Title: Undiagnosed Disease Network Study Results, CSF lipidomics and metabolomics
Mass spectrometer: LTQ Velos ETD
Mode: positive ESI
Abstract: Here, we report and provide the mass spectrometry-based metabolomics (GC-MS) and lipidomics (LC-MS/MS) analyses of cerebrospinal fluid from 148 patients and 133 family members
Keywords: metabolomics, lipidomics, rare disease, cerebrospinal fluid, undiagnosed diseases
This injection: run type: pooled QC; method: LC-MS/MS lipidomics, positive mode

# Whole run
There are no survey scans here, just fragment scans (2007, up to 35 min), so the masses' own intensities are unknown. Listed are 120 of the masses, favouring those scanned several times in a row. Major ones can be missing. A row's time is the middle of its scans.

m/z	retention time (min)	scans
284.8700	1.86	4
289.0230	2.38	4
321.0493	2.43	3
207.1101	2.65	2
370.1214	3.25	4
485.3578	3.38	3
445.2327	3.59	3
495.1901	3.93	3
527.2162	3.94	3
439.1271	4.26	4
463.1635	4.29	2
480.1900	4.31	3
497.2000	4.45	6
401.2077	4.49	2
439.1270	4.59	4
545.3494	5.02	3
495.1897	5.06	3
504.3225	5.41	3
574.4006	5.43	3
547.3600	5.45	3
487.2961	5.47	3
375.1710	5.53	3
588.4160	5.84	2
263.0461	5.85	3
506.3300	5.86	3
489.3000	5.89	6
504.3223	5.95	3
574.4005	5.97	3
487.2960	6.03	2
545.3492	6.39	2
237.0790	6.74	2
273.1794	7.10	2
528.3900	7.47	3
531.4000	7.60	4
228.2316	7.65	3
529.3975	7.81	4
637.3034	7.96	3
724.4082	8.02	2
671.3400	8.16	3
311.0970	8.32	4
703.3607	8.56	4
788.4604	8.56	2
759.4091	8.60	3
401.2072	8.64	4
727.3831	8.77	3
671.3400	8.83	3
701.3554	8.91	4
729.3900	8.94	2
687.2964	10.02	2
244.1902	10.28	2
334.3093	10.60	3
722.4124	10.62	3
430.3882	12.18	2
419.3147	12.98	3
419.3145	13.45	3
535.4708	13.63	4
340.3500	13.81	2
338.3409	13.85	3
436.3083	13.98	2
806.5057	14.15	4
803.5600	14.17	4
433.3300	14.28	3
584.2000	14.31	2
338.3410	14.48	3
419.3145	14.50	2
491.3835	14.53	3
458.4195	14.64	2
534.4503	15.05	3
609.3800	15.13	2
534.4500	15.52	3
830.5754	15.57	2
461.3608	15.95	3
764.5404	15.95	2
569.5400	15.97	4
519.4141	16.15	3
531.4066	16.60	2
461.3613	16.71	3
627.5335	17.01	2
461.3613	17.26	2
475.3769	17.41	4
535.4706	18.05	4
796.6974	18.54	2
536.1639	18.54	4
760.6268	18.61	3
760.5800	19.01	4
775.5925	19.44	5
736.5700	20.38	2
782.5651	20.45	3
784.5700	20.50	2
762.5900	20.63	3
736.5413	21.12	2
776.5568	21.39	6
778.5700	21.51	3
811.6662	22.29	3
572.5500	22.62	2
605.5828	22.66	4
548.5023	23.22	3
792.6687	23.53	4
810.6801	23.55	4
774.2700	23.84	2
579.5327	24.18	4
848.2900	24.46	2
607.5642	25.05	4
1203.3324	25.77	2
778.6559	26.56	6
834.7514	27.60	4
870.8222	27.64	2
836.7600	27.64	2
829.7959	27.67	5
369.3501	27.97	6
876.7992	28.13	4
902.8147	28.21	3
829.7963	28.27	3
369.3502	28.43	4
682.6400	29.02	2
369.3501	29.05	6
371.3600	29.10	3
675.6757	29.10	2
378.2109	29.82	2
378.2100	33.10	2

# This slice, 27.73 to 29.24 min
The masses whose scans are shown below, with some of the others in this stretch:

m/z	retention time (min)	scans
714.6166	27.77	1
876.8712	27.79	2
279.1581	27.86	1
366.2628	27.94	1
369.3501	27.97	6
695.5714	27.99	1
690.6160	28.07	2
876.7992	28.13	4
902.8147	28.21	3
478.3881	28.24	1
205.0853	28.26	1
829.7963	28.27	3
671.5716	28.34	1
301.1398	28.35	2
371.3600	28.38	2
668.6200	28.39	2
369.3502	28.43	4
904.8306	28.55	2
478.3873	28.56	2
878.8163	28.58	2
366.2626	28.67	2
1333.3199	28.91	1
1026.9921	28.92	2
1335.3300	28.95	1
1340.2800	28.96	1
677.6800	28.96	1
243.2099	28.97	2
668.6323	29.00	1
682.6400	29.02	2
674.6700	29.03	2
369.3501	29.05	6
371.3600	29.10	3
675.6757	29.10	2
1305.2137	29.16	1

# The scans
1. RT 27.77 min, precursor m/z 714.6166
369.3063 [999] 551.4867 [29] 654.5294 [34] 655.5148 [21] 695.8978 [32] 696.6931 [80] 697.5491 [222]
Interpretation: Ion formula probably C49H80NO2+. A better scan would help confirm this.

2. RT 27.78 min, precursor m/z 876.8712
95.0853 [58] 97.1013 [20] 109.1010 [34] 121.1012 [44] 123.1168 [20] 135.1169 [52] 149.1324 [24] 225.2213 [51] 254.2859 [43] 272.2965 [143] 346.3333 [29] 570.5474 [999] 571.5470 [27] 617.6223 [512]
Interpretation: By mass alone: 135.1169 C10H15+, 95.0853 C7H11+. Formula: undetermined. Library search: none.

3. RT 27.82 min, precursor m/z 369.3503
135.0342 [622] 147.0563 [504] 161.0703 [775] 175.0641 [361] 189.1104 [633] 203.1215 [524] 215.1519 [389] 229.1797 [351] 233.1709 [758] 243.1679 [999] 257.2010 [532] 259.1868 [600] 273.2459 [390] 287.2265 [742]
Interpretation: Composition C27H45+; not identified further. A better scan would help confirm this. Some main peaks are unassigned, so the spectrum may be mixed.

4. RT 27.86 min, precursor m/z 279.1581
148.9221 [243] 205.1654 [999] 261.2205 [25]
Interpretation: Composition C16H23O4+; not identified further. A better scan would help confirm this. Some main peaks are unassigned, so the spectrum may be mixed.

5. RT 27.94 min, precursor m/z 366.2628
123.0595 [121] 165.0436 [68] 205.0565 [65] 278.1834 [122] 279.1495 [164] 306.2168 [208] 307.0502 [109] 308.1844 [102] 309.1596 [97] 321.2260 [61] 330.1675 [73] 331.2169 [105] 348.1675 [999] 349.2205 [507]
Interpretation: Ion formula probably C21H36NO4+. Some main peaks are unassigned, so the spectrum may be mixed.

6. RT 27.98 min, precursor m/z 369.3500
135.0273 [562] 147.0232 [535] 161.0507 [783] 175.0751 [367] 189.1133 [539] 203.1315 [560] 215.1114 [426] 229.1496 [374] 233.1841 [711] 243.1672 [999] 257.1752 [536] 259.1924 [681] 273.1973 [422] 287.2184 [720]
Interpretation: Composition C27H45+; not identified further. A better scan would help confirm this. Some main peaks are unassigned, so the spectrum may be mixed.

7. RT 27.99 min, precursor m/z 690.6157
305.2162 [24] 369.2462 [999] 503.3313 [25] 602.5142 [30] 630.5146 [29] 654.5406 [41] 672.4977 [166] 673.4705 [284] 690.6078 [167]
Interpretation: Ion formula probably C47H80NO2+. A better scan would help confirm this.

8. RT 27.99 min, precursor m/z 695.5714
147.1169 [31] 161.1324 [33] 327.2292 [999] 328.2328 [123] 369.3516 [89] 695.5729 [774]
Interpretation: Probably CE 20:4, C47H76O2, as [M+Na]+. Estimated probability 0.80.
Assigned peaks:
  327.2292 C20H32NaO2+
  369.3516 C27H45+
  695.5729 precursor

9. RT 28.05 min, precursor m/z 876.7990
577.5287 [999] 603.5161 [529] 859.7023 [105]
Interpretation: Ion formula probably C55H106NO6+. A better scan would help confirm this.

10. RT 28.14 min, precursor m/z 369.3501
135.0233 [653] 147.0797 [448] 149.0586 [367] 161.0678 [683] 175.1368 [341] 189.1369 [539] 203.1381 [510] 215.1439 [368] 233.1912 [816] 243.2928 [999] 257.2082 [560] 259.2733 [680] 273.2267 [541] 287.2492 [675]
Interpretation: Composition C27H45+; not identified further. A better scan would help confirm this. Some main peaks are unassigned, so the spectrum may be mixed.

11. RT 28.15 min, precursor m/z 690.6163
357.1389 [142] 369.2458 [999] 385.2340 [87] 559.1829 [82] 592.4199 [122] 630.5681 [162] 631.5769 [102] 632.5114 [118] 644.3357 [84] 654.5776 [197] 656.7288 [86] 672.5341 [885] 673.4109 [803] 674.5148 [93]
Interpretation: Comes out with scan 8, and together they fit one molecule, C47H76O2, as [M+Na]+ there and [M+NH4]+ here. The ion is then C47H80NO2+.

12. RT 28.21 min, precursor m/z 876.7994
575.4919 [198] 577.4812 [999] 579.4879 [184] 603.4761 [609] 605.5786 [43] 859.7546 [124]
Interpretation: Ion formula probably C55H106NO6+.
Assigned peaks:
  575.4919 C36H65NO4+•
  577.4812 C36H65O5+

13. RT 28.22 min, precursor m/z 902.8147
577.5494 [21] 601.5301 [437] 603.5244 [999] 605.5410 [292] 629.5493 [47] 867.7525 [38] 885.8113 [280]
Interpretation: Composition C57H108NO6+; not identified further. A better scan would help confirm this.

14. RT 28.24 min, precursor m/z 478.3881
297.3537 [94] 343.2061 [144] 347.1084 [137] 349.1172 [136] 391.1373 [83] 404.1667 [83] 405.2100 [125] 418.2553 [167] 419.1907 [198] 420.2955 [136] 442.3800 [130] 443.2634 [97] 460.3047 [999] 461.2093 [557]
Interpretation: Ion formula probably C29H52NO4+. Some main peaks are unassigned, so the spectrum may be mixed.

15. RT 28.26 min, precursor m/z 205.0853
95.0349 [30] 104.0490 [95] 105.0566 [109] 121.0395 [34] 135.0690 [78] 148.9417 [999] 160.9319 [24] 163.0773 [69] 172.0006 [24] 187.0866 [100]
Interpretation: Ion formula probably C12H13O3+. A better scan would help confirm this. Some main peaks are unassigned, so the spectrum may be mixed.

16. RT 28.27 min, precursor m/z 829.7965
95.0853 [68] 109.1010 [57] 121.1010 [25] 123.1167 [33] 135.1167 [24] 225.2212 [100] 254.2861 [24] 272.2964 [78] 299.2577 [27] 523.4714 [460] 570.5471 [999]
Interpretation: By mass alone: 109.1010 C8H13+, 95.0853 C7H11+. Formula: undetermined. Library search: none.

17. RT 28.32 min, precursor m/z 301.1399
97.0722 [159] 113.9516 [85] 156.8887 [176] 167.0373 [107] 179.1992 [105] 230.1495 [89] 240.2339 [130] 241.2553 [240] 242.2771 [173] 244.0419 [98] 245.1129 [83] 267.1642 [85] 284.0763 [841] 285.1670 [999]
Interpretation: Composition C16H22NaO4+; not identified further. Another ion of the same compound would help confirm this.

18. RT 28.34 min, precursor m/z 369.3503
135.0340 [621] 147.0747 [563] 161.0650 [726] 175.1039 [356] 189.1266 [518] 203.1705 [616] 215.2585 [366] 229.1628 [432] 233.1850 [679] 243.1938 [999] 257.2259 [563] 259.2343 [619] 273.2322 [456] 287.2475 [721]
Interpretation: Composition C27H45+; not identified further. A better scan would help confirm this. Some main peaks are unassigned, so the spectrum may be mixed.

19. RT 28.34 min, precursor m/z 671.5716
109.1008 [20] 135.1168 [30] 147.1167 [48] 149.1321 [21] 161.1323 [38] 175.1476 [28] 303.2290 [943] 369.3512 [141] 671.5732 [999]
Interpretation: A weak lead: CE 18:2, C45H76O2, [M+Na]+. Estimated probability 0.58.
Assigned peaks:
  147.1167 C11H15+
  161.1323 C12H17+
  303.2290 C18H32NaO2+
  369.3512 C27H45+
  671.5732 precursor

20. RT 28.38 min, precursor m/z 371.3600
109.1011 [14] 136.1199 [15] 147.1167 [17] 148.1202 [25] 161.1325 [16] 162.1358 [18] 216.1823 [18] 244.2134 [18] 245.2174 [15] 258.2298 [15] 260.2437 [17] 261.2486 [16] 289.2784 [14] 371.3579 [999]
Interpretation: By mass alone: 161.1325 C12H17+, 147.1167 C11H15+, 109.1011 C8H13+. Formula: undetermined. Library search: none.

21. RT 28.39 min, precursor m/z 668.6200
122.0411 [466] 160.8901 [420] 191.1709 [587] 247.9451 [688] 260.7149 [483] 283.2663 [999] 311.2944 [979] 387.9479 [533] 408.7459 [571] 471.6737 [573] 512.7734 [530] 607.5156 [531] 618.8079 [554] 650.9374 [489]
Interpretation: Reads as inorganic or metal-containing ion. Estimated probability 0.65.

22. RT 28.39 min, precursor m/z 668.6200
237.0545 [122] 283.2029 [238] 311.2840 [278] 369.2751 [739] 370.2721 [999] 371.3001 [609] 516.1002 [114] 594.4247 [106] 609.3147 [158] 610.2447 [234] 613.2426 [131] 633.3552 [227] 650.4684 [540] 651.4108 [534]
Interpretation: Ion formula probably C41H82NO5+. A better scan would help confirm this.

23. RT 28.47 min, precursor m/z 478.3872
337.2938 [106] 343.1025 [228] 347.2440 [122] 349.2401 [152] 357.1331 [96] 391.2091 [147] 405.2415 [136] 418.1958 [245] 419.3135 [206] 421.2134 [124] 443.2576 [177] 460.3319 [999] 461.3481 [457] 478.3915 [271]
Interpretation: Ion formula probably C29H52NO4+. A better scan would help confirm this. Some main peaks are unassigned, so the spectrum may be mixed.

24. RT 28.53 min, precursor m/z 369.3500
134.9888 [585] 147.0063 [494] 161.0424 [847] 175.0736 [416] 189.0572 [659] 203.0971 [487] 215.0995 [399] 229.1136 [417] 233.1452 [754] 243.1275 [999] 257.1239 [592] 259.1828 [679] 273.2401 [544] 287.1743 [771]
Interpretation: Composition C27H45+; not identified further. A better scan would help confirm this. Some main peaks are unassigned, so the spectrum may be mixed.

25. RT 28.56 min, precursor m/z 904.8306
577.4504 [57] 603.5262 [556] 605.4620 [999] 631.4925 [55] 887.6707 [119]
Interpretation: Ion formula probably C57H110NO6+. Some main peaks are unassigned, so the spectrum may be mixed.

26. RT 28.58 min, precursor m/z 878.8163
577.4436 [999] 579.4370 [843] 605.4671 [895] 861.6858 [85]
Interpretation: Ion formula probably C55H108NO6+. Some main peaks are unassigned, so the spectrum may be mixed.

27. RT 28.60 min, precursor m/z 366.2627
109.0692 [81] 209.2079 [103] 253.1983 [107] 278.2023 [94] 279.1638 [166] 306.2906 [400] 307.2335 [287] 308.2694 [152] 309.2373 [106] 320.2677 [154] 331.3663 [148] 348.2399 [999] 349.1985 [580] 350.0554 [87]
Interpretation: Ion formula probably C21H36NO4+. Some main peaks are unassigned, so the spectrum may be mixed.

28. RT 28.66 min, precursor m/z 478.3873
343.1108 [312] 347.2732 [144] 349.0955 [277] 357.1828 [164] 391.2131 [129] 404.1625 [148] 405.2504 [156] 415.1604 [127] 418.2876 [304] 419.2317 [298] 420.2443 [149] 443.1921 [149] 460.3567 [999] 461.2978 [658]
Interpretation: Ion formula probably C29H52NO4+. Some main peaks are unassigned, so the spectrum may be mixed.

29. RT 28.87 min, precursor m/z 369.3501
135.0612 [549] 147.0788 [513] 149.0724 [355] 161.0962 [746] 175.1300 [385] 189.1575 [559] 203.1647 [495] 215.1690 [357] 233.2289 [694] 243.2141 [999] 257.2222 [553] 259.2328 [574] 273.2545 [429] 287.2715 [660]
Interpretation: Ion formula probably C27H45+. A better scan would help confirm this. Some main peaks are unassigned, so the spectrum may be mixed.

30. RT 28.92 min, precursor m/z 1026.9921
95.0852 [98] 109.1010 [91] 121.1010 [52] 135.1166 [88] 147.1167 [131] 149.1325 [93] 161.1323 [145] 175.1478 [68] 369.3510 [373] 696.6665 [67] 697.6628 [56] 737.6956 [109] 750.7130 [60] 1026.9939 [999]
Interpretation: By mass alone: 161.1323 C12H17+, 149.1325 C11H17+, 147.1167 C11H15+, 135.1166 C10H15+, 121.1010 C9H13+, 109.1010 C8H13+, 95.0852 C7H11+. Formula: undetermined. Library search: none.

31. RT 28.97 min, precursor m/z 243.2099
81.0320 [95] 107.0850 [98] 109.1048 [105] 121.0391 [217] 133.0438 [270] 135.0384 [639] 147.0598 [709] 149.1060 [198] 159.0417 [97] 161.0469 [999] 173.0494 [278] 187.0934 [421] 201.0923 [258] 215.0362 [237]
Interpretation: Composition C18H27+; not identified further. A better scan would help confirm this. Some main peaks are unassigned, so the spectrum may be mixed.

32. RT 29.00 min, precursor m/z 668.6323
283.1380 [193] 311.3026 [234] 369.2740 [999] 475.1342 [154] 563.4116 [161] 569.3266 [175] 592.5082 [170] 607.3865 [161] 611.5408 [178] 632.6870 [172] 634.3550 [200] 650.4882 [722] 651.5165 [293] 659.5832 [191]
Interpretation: Composition C45H82NO2+; not identified further. A better scan would help confirm this.

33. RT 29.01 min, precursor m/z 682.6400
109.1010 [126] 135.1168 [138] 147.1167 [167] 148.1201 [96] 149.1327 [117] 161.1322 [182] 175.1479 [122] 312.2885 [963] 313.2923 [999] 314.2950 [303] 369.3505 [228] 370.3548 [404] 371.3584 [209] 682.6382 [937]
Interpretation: By mass alone: 161.1322 C12H17+, 149.1327 C11H17+, 147.1167 C11H15+, 135.1168 C10H15+, 109.1010 C8H13+. Formula: undetermined. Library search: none.

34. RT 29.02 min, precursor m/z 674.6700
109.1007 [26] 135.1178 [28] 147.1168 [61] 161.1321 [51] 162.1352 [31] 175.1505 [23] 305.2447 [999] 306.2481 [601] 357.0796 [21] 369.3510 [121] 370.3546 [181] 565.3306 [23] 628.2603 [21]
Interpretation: By mass alone: 161.1321 C12H17+, 147.1168 C11H15+. Formula: undetermined. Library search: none.

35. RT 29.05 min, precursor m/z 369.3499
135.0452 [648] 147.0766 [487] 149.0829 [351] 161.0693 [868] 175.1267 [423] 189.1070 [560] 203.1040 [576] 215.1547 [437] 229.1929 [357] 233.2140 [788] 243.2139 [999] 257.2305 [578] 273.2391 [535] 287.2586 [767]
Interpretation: Ion formula probably C27H45+. A better scan would help confirm this. Some main peaks are unassigned, so the spectrum may be mixed.

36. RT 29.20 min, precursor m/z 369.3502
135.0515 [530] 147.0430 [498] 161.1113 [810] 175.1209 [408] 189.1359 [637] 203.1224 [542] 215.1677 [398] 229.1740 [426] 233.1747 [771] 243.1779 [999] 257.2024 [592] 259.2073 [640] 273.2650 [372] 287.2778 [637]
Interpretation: Composition C27H45+; not identified further. A better scan would help confirm this. Some main peaks are unassigned, so the spectrum may be mixed.

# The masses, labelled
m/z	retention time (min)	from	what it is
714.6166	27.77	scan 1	tentatively C49H80NO2+
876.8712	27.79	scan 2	unknown
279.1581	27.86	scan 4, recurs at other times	probably C16H23O4+ (the spectrum may be mixed) (perhaps background, or a peak's tail)
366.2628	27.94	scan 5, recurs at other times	tentatively C21H36NO4+ (the spectrum may be mixed) (perhaps background, or a peak's tail)
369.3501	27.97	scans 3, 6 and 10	probably C27H45+ (the spectrum may be mixed)
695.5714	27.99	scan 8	likely CE 20:4, C47H76O2 [M+Na]+
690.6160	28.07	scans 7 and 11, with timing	probably [M+NH4]+ of the molecule that gives 695.5714 (likely CE 20:4)
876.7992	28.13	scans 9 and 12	tentatively C55H106NO6+
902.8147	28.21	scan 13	probably C57H108NO6+
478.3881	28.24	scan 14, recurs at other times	tentatively C29H52NO4+ (the spectrum may be mixed) (perhaps background, or a peak's tail)
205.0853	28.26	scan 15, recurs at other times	tentatively C12H13O3+ (the spectrum may be mixed) (perhaps background, or a peak's tail)
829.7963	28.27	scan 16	unknown
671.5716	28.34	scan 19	tentatively CE 18:2, C45H76O2 [M+Na]+
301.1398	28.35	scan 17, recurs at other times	probably C16H22NaO4+ (perhaps background, or a peak's tail)
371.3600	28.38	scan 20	unknown
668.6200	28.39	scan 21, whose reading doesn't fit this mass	unknown
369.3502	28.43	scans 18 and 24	probably C27H45+ (the spectrum may be mixed)
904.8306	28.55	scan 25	tentatively C57H110NO6+ (the spectrum may be mixed)
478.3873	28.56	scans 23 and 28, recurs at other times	tentatively C29H52NO4+ (the spectrum may be mixed) (perhaps background, or a peak's tail)
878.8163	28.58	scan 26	tentatively C55H108NO6+ (the spectrum may be mixed)
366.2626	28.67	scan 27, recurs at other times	tentatively C21H36NO4+ (the spectrum may be mixed) (perhaps background, or a peak's tail)
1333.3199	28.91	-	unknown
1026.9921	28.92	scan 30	unknown
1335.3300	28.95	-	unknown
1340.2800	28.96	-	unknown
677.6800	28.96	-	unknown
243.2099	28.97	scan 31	probably C18H27+ (the spectrum may be mixed)
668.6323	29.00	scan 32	probably C45H82NO2+
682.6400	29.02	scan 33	unknown
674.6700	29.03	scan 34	unknown
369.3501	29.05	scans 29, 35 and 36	tentatively C27H45+ (the spectrum may be mixed)
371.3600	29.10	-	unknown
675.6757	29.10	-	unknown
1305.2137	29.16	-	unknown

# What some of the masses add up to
- At 27.99 min, 2 masses probably come from one molecule, likely CE 20:4 (C47H76O2): 695.5714 [M+Na]+ and 690.6160 [M+NH4]+.